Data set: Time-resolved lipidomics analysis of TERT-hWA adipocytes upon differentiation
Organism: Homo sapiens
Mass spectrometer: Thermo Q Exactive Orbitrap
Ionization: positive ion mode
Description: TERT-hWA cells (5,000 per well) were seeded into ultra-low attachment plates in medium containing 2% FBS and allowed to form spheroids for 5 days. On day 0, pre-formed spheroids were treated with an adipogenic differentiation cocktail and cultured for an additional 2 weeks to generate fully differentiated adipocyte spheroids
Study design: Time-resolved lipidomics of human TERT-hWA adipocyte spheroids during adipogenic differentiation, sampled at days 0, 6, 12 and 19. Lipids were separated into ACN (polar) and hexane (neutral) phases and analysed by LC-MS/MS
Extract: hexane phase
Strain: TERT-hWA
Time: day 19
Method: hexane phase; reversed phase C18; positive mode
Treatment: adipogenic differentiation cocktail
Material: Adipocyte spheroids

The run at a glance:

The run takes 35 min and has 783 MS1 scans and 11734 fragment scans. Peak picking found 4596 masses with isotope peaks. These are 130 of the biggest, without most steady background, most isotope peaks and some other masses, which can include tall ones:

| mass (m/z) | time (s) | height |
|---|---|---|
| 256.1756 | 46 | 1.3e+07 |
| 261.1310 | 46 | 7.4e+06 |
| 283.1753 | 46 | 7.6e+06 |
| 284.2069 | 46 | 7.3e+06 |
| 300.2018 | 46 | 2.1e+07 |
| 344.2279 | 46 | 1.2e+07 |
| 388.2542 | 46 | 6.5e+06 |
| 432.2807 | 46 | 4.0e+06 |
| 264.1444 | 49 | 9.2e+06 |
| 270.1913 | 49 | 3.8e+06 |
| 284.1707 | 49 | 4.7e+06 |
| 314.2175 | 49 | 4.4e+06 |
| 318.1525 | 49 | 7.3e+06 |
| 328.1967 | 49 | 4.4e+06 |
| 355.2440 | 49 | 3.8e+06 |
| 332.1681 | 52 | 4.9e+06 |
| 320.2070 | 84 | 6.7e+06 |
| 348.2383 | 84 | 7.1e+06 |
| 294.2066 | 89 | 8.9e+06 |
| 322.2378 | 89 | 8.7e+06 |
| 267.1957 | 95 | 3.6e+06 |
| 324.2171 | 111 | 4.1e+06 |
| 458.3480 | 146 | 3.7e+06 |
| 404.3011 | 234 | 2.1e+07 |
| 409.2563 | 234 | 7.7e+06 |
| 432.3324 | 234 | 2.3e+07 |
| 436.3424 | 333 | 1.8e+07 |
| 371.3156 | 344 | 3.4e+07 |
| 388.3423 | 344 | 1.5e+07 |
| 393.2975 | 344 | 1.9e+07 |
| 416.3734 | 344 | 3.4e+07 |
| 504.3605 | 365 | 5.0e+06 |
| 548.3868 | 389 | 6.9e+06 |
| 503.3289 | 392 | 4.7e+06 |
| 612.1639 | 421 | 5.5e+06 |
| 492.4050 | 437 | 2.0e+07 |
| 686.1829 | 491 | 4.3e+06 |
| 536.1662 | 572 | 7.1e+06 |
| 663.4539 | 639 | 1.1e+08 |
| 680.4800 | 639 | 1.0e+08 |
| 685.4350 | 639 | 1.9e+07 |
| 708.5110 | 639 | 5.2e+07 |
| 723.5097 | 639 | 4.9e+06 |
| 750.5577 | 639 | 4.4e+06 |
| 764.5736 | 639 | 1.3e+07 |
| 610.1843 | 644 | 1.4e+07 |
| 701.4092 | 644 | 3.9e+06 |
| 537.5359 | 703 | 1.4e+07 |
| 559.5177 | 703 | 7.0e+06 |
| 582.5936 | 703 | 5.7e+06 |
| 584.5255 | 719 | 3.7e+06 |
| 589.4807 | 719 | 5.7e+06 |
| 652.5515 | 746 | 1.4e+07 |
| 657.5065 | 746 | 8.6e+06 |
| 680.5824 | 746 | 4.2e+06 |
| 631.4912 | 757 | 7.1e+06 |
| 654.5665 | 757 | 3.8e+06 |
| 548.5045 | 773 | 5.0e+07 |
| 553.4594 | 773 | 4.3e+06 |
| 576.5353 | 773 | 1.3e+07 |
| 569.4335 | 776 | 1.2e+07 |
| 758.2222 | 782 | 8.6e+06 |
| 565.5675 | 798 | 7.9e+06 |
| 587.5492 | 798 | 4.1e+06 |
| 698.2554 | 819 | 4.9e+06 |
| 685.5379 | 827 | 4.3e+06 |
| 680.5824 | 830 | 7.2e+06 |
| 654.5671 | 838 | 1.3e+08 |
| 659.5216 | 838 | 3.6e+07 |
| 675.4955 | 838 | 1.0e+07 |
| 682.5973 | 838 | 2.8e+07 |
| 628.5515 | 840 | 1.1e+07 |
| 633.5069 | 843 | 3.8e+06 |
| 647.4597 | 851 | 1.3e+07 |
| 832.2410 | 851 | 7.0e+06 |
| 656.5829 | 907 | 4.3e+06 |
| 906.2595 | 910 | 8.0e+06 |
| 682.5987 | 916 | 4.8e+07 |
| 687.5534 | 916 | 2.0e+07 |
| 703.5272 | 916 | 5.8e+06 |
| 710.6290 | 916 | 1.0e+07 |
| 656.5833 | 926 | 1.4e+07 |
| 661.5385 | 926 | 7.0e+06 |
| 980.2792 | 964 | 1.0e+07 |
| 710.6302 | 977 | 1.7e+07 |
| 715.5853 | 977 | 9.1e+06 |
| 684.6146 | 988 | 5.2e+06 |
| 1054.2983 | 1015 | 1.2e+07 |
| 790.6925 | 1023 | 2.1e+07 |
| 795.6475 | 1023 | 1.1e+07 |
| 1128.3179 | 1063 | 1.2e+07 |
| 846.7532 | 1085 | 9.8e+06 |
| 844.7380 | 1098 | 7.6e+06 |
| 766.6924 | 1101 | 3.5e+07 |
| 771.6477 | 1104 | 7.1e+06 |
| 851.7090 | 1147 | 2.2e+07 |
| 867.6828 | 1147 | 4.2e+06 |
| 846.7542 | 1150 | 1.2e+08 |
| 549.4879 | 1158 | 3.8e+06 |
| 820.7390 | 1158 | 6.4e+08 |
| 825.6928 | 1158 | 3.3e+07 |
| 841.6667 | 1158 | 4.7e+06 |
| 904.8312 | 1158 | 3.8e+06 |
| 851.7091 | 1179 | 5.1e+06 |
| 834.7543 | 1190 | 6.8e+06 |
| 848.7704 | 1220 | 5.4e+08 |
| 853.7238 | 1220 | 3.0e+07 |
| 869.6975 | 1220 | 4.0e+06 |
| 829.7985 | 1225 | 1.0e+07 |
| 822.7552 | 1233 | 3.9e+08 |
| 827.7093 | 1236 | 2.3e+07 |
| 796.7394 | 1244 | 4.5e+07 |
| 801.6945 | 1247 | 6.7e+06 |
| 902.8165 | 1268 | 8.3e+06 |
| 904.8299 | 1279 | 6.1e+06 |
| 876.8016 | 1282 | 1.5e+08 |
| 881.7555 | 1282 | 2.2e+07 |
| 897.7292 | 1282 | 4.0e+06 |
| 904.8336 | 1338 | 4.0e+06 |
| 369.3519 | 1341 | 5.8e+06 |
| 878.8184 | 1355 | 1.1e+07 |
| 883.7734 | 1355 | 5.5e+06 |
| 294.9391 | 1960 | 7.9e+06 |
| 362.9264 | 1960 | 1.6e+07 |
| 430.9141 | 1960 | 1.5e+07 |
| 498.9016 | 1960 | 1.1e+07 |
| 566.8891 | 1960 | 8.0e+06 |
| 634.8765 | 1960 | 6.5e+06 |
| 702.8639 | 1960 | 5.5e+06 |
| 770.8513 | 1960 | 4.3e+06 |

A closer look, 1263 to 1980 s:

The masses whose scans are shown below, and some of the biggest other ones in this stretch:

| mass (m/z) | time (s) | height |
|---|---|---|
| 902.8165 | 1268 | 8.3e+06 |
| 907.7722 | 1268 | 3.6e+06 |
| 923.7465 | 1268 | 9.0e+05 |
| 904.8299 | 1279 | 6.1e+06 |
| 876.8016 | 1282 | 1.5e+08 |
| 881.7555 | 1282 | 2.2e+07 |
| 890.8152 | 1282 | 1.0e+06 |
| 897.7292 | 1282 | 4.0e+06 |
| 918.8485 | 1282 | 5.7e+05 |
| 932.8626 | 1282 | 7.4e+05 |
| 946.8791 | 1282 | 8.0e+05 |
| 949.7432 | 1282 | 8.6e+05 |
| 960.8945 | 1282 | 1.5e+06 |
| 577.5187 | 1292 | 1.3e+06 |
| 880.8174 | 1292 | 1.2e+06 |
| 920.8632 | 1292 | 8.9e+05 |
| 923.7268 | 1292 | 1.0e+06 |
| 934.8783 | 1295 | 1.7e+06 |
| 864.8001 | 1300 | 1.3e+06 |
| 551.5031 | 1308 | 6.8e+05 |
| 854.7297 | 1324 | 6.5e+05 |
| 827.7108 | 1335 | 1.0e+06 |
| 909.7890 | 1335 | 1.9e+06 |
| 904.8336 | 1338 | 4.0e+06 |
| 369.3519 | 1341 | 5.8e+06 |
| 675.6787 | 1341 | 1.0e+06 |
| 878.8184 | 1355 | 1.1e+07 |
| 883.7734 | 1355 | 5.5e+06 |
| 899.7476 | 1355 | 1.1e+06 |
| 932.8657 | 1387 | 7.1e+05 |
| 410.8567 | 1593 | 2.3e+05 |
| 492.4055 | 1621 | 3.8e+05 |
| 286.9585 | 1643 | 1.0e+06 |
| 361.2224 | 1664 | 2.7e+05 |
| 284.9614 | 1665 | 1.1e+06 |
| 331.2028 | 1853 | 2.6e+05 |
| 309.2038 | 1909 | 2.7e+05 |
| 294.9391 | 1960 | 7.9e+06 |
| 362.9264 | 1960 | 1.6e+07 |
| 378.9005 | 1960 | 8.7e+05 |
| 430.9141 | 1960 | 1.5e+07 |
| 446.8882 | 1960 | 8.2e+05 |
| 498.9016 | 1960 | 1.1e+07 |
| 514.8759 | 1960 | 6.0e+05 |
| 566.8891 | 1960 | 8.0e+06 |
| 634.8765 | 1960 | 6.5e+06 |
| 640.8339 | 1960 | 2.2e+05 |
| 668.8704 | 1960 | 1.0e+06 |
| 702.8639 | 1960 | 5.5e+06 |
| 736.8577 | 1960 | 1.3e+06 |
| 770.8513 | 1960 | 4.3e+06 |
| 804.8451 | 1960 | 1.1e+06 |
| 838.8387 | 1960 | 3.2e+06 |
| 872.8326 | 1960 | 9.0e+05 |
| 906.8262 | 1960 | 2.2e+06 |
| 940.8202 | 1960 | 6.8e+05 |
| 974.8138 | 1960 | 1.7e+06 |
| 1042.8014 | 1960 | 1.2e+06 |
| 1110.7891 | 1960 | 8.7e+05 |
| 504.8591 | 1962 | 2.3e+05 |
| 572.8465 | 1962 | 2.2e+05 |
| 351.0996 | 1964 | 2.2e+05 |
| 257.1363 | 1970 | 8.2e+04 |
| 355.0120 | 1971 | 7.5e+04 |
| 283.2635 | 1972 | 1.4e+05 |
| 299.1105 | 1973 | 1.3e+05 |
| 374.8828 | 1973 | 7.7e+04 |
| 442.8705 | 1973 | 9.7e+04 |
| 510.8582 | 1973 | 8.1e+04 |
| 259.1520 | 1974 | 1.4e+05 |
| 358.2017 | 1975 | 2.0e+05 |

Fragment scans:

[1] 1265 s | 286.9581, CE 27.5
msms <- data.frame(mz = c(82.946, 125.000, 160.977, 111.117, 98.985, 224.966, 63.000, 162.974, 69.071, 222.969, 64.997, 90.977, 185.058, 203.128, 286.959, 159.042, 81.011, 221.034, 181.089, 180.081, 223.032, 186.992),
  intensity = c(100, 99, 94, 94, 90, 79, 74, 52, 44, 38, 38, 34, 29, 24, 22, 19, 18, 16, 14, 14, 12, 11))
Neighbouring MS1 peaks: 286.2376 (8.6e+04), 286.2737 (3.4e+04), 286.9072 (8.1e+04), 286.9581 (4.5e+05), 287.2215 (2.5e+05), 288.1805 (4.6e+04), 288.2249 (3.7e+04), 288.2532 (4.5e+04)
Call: The ion is C6H13Cl3O4P+. The selected precursor is its M+2 isotope peak. The spectrum may be mixed.

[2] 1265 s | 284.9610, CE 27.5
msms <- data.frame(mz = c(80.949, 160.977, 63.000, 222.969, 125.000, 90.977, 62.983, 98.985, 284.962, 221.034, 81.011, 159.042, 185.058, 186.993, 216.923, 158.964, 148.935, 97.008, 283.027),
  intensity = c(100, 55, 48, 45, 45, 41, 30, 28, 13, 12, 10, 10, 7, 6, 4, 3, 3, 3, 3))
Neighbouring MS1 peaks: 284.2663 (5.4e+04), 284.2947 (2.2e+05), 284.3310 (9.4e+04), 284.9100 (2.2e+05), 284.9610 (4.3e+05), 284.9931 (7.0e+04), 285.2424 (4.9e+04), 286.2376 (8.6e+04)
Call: Tris(2-chloroethyl) phosphate, O=P(OCCCl)(OCCCl)OCCCl; C6H12Cl3O4P, [M+H]+. No standard was run. The spectrum may be mixed.

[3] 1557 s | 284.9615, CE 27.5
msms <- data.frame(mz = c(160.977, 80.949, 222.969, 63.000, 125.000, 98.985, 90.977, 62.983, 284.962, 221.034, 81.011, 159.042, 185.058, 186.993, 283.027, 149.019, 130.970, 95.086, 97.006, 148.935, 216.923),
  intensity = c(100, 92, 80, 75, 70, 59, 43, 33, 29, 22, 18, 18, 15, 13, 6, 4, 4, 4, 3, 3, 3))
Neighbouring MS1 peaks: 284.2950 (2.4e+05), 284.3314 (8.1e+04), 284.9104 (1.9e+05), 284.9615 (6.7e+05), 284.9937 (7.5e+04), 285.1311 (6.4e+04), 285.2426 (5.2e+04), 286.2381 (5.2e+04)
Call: Tris(2-chloroethyl) phosphate, O=P(OCCCl)(OCCCl)OCCCl; C6H12Cl3O4P, [M+H]+. No standard was run. Class: Organic phosphoric acids and derivatives.
Chance of each structure for C6H12Cl3O4P [M+H]+: Tris(2-chloroethyl) phosphate, O=P(OCCCl)(OCCCl)OCCCl, p=99% | not listed, p=1%

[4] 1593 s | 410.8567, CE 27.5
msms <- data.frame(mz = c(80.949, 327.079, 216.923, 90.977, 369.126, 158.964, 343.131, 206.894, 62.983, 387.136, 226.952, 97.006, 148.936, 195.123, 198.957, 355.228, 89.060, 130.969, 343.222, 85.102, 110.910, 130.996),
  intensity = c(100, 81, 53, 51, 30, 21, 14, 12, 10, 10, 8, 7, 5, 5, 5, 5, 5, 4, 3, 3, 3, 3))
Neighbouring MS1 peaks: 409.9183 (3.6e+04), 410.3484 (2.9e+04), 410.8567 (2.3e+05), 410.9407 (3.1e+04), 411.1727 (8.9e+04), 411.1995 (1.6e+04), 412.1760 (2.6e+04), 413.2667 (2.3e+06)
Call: Probably not a sample metabolite as such: salt cluster ion, C4H4O8Cl2Na7+.

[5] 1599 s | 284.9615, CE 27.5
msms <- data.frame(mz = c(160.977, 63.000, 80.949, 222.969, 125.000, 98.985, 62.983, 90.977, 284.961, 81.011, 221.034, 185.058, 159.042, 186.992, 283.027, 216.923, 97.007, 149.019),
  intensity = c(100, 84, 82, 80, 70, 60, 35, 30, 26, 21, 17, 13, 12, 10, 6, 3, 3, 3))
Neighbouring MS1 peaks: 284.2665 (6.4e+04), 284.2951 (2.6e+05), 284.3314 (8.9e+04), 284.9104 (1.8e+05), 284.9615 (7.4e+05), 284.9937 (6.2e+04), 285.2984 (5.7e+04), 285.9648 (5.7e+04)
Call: Tris(2-chloroethyl) phosphate, O=P(OCCCl)(OCCCl)OCCCl; C6H12Cl3O4P, [M+H]+. No standard was run. Class: Organic phosphoric acids and derivatives.
Chance of each structure for C6H12Cl3O4P [M+H]+: Tris(2-chloroethyl) phosphate, O=P(OCCCl)(OCCCl)OCCCl, p=99% | not listed, p=1%

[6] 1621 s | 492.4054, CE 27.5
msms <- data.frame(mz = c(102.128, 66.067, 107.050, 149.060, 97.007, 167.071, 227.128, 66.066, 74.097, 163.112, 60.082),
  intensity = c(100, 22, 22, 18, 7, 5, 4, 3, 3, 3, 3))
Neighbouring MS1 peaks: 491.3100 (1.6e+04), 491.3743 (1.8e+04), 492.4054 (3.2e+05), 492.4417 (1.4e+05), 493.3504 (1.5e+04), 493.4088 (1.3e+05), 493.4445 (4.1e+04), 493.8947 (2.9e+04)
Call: Fragments: 167.071 C9H11O3+, 149.060 C9H9O2+, 107.050 C7H7O+. Ion formula probably C30H54NO4+.

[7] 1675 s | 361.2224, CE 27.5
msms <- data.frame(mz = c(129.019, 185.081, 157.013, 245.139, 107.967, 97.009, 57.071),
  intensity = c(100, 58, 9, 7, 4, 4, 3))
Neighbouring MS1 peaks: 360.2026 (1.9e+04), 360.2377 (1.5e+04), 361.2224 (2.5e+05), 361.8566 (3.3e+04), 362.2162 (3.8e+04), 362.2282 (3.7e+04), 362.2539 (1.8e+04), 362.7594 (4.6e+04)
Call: Fragments: 185.081 C9H13O4+, 129.019 C5H5O4+. Putatively Tributyl citrate (C18H32O7, [M+H]+): CCCCOC(=O)CC(O)(CC(=O)OCCCC)C(=O)OCCCC A positional isomer or stereoisomer could give the same spectrum. (Organic acids and derivatives > Carboxylic acids and derivatives)

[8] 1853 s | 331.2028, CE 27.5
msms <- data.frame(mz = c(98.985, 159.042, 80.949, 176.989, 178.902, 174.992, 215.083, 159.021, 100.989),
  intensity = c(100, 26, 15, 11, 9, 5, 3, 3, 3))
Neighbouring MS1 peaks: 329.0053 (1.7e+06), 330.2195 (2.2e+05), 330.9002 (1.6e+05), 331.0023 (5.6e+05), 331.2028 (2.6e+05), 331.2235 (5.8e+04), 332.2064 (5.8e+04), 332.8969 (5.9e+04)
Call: Formula candidates: C17H32O4P+, score 0.11. The spectrum may be mixed.

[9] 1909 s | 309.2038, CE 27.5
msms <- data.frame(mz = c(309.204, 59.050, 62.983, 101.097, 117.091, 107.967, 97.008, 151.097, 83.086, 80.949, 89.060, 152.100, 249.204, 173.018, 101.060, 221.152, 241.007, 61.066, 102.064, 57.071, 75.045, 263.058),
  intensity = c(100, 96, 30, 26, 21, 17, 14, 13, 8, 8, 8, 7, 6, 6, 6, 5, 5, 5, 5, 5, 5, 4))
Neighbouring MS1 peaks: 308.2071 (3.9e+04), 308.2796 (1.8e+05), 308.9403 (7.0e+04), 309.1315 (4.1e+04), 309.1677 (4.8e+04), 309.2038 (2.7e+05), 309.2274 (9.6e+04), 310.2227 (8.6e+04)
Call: Likely 2,2,4-Trimethyl-1,3-pentadienol diisobutyrate, CC(C)C(=O)OCC(C)(C)C(OC(=O)C(C)C)C(C)C (C16H30O4, [M+Na]+). Class: Carboxylic acids and derivatives. Another ion of the same compound would help confirm this. The spectrum may be mixed.

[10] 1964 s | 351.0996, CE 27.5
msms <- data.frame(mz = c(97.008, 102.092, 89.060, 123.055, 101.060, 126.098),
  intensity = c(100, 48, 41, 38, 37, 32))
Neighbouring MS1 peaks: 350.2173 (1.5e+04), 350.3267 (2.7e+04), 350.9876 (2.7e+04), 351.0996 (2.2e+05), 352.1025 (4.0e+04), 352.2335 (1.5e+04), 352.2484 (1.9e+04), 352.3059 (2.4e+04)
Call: The ion is C19H20KO4+. Another ion of the same compound would help confirm this.

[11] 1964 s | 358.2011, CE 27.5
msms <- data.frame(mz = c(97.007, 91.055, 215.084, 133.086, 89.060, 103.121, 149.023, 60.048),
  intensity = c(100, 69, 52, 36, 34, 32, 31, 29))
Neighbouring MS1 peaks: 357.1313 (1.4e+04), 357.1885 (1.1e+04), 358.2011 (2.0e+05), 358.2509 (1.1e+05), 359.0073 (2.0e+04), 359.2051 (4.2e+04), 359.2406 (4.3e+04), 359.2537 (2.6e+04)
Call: Ion formula probably C21H28NO4+. A better scan would help confirm this. Much of the strong signal is not assigned to this ion.

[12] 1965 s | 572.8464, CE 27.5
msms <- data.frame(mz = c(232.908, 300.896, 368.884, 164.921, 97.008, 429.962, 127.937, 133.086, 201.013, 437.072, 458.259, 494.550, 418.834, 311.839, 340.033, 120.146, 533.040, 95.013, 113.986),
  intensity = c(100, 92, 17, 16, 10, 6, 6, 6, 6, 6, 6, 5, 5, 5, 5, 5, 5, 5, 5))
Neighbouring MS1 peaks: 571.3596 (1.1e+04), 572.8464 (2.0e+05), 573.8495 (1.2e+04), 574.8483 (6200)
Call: Likely inorganic or metal-containing ion.

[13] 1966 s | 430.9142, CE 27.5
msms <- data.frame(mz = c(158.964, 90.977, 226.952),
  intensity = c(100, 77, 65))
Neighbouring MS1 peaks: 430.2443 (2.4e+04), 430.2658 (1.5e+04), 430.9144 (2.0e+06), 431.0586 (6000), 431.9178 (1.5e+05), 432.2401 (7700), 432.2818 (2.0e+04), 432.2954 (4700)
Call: Likely salt cluster ion.

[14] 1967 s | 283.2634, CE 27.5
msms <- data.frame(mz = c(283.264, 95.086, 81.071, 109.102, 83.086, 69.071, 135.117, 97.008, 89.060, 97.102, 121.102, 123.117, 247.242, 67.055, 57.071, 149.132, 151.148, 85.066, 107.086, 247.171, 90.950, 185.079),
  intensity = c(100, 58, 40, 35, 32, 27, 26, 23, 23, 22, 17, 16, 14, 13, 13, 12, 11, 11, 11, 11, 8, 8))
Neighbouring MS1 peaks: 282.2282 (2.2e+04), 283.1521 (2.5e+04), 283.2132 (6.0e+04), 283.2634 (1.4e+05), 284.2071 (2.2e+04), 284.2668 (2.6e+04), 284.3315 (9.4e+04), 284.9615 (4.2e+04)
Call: C18H35O2+; most likely C18H34O2 as [M+H]+. No structure assigned. The spectrum may be mixed.

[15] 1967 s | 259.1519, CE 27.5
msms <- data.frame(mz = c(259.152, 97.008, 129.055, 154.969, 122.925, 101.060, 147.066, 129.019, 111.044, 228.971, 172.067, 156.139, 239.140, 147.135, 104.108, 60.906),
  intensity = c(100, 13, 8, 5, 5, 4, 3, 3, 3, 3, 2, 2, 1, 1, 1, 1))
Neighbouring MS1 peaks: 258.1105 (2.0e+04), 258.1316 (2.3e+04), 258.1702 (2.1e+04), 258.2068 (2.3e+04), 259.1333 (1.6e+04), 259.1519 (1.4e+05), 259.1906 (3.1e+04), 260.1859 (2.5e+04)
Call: Fragments with one fitting formula: 156.139 C9H18NO+, 104.108 C5H14NO+.

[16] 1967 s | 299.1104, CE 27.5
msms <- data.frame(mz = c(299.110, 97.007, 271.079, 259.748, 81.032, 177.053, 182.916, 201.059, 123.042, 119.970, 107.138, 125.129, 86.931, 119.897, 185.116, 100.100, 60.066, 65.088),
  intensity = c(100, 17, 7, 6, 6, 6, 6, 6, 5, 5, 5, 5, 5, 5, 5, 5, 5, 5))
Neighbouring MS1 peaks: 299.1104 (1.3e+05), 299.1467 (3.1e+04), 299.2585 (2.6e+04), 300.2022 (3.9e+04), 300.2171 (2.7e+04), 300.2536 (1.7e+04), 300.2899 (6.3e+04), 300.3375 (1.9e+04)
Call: The ion is C12H20NaO7+. A better scan would help confirm this.

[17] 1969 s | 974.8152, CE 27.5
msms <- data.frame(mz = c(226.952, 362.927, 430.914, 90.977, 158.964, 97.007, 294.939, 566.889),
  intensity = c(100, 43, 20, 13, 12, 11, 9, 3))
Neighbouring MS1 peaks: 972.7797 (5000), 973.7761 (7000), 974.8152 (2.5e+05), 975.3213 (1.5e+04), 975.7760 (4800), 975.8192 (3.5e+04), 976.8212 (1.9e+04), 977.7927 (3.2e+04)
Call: Likely salt cluster ion.

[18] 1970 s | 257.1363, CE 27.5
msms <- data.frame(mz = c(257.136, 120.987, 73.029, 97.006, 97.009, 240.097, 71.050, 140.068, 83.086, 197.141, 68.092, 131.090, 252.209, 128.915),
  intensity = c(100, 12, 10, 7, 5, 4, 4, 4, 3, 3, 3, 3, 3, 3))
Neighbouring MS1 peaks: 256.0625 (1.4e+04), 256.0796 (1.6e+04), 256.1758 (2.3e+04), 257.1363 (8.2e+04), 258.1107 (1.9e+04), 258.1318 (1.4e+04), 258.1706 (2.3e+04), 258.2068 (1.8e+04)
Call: Fragments with one fitting formula: 83.086 C6H11+, 73.029 C3H5O2+, 71.050 C4H7O+.

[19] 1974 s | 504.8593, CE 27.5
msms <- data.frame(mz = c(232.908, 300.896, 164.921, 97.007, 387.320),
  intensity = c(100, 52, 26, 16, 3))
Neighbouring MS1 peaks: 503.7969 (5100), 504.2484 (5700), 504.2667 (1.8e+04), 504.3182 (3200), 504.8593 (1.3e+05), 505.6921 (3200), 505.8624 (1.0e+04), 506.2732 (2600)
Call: Likely inorganic or metal-containing ion.

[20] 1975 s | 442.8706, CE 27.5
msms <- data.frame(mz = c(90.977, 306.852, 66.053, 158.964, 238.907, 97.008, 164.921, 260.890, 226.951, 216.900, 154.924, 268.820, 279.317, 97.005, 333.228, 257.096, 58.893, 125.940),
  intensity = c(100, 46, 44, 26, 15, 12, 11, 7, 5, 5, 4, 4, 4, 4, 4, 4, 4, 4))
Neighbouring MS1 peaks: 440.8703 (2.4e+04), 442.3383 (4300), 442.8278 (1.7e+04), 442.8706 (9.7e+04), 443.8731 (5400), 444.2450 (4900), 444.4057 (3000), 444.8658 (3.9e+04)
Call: Likely inorganic or metal-containing ion.

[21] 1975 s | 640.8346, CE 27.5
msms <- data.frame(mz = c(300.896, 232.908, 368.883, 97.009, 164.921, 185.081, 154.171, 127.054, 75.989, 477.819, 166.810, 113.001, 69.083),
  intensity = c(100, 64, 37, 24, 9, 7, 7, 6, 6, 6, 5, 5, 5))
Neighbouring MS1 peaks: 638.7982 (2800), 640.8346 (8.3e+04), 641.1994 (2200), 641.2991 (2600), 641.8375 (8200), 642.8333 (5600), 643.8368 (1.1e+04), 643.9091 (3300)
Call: Likely inorganic or metal-containing ion.

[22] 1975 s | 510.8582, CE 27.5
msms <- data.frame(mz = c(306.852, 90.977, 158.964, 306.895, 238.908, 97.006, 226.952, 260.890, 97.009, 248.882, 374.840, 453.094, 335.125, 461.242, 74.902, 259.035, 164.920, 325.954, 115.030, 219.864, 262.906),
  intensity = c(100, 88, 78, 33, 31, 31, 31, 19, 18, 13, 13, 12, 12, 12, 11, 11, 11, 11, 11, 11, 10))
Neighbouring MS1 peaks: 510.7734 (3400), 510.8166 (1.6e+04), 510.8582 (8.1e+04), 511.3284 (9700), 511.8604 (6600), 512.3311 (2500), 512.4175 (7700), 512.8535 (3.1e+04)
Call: Likely inorganic or metal-containing ion.

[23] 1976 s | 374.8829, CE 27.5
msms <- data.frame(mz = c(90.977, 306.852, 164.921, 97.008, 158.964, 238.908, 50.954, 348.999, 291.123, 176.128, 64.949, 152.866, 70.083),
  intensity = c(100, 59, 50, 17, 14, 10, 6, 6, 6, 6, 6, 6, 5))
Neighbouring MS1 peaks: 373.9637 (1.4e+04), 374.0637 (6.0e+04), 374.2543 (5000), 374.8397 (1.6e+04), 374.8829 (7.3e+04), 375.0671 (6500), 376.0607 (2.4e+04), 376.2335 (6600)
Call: Likely inorganic or metal-containing ion.

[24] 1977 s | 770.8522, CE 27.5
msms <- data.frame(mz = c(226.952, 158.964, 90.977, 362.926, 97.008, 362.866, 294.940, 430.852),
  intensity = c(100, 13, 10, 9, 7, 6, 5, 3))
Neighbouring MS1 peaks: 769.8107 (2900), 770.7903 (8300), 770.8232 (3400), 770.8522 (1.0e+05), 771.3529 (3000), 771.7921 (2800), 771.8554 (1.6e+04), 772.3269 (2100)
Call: Likely salt cluster ion. A better scan would help confirm this.

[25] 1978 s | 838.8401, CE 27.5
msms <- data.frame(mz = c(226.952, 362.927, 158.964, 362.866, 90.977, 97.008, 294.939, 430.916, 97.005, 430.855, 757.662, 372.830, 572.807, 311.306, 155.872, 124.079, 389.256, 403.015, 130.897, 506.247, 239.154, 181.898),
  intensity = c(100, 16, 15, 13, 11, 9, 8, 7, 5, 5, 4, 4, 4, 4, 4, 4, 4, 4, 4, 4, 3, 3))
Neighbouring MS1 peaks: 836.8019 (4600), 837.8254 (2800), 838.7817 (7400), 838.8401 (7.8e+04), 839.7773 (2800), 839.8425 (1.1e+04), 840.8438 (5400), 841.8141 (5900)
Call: Likely salt cluster ion. A better scan would help confirm this.

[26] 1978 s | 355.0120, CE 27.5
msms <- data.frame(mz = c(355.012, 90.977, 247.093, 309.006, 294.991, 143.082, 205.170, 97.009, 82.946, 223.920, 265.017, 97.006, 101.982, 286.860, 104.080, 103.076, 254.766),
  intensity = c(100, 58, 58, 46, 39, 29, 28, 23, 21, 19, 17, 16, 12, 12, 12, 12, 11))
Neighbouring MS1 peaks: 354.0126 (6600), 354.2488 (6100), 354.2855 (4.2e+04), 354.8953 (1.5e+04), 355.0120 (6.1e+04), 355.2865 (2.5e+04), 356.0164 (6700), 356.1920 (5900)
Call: Precursor loses CH2O2 to 309.006, C2H4O2 to 294.991. Fragments with one fitting formula: 143.082 C6H11N2O2+, 103.076 C5H11O2+. The spectrum may be mixed.

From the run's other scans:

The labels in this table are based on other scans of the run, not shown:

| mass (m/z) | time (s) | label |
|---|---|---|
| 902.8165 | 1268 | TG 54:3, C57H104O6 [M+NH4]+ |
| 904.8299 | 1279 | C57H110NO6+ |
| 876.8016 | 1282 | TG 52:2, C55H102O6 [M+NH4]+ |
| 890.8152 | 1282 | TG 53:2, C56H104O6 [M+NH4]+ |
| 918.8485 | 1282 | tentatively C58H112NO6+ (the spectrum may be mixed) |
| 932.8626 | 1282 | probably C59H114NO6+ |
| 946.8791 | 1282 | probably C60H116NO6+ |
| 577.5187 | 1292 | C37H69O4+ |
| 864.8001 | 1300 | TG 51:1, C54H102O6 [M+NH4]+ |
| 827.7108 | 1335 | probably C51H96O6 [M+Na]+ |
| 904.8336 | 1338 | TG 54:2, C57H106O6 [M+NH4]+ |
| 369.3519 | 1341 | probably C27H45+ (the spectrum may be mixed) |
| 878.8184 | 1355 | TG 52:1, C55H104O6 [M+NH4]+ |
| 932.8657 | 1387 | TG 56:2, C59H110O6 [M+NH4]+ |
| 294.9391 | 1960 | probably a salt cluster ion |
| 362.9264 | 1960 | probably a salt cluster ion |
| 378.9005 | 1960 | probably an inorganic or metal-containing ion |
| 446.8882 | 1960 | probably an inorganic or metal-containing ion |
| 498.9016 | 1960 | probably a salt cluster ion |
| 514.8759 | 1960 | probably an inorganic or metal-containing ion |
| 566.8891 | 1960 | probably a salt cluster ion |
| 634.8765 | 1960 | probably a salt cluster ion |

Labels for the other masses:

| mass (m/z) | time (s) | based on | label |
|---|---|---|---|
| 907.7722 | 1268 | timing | probably [M+Na]+ of the molecule that gives 902.8165 (TG 54:3) |
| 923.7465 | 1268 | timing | probably [M+K]+ of the molecule that gives 902.8165 (TG 54:3) |
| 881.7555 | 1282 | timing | probably [M+Na]+ of the molecule that gives 876.8016 (TG 52:2) |
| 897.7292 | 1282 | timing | probably [M+K]+ of the molecule that gives 876.8016 (TG 52:2) |
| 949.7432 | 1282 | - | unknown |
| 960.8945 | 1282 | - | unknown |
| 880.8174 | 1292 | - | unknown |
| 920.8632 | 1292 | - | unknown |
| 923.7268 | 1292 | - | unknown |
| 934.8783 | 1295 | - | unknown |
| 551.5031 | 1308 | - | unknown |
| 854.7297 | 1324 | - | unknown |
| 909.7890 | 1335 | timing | probably [M+Na]+ of the molecule that gives 904.8336 (TG 54:2) |
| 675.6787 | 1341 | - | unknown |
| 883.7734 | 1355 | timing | probably [M+Na]+ of the molecule that gives 878.8184 (TG 52:1) |
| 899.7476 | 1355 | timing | probably [M+K]+ of the molecule that gives 878.8184 (TG 52:1) |
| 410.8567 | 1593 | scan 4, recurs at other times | probably a salt cluster ion (perhaps background, or a peak's tail) |
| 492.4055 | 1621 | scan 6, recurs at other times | tentatively C30H54NO4+ (perhaps background, or a peak's tail) |
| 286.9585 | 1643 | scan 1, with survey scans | probably an isotope peak of 284.9614 |
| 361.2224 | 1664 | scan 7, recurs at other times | putatively Tributyl citrate, C18H32O7 [M+H]+, usually a lab contaminant (perhaps background, or a peak's tail) |
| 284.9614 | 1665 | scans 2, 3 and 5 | likely Tris(2-chloroethyl) phosphate, C6H12Cl3O4P [M+H]+ (the spectrum may be mixed), usually a lab contaminant |
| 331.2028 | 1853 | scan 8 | unknown |
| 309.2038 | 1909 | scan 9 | likely 2,2,4-Trimethyl-1,3-pentadienol diisobutyrate, C16H30O4 [M+Na]+ (the spectrum may be mixed), usually a lab contaminant |
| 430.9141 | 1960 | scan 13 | probably a salt cluster ion |
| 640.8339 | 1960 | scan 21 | probably an inorganic or metal-containing ion |
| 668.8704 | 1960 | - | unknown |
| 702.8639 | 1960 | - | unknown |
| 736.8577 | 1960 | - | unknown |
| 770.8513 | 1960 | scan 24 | probably a salt cluster ion |
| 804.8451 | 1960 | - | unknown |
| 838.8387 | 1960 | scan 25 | probably a salt cluster ion |
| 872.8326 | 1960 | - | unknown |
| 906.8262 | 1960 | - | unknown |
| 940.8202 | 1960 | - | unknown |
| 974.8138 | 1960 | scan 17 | probably a salt cluster ion |
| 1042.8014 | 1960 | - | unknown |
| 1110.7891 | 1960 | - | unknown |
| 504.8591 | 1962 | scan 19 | probably an inorganic or metal-containing ion |
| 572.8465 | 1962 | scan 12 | probably an inorganic or metal-containing ion |
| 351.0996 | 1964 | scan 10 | probably C19H20KO4+ |
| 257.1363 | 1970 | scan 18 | unknown |
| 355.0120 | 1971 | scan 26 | unknown |
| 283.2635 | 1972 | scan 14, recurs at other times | probably C18H34O2 [M+H]+ (the spectrum may be mixed) (perhaps background, or a peak's tail) |
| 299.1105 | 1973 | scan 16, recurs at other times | probably C12H20NaO7+ (perhaps background, or a peak's tail) |
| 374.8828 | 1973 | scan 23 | probably an inorganic or metal-containing ion |
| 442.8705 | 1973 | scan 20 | probably an inorganic or metal-containing ion |
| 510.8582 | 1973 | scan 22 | probably an inorganic or metal-containing ion |
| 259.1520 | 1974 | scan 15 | unknown |
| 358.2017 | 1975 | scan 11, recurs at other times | tentatively C21H28NO4+ (the spectrum may be mixed) (perhaps background, or a peak's tail) |

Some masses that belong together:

- At 1268 s, 3 masses probably come from one molecule, TG 54:3 (C57H104O6): 902.8165 [M+NH4]+, 907.7722 [M+Na]+ and 923.7465 [M+K]+.
- At 1282 s, 3 masses probably come from one molecule, TG 52:2 (C55H102O6): 876.8016 [M+NH4]+, 881.7555 [M+Na]+ and 897.7292 [M+K]+.
- At 1338 s, 2 masses probably come from one molecule, TG 54:2 (C57H106O6): 904.8336 [M+NH4]+ and 909.7890 [M+Na]+.
- At 1355 s, 3 masses probably come from one molecule, TG 52:1 (C55H104O6): 878.8184 [M+NH4]+, 883.7734 [M+Na]+ and 899.7476 [M+K]+.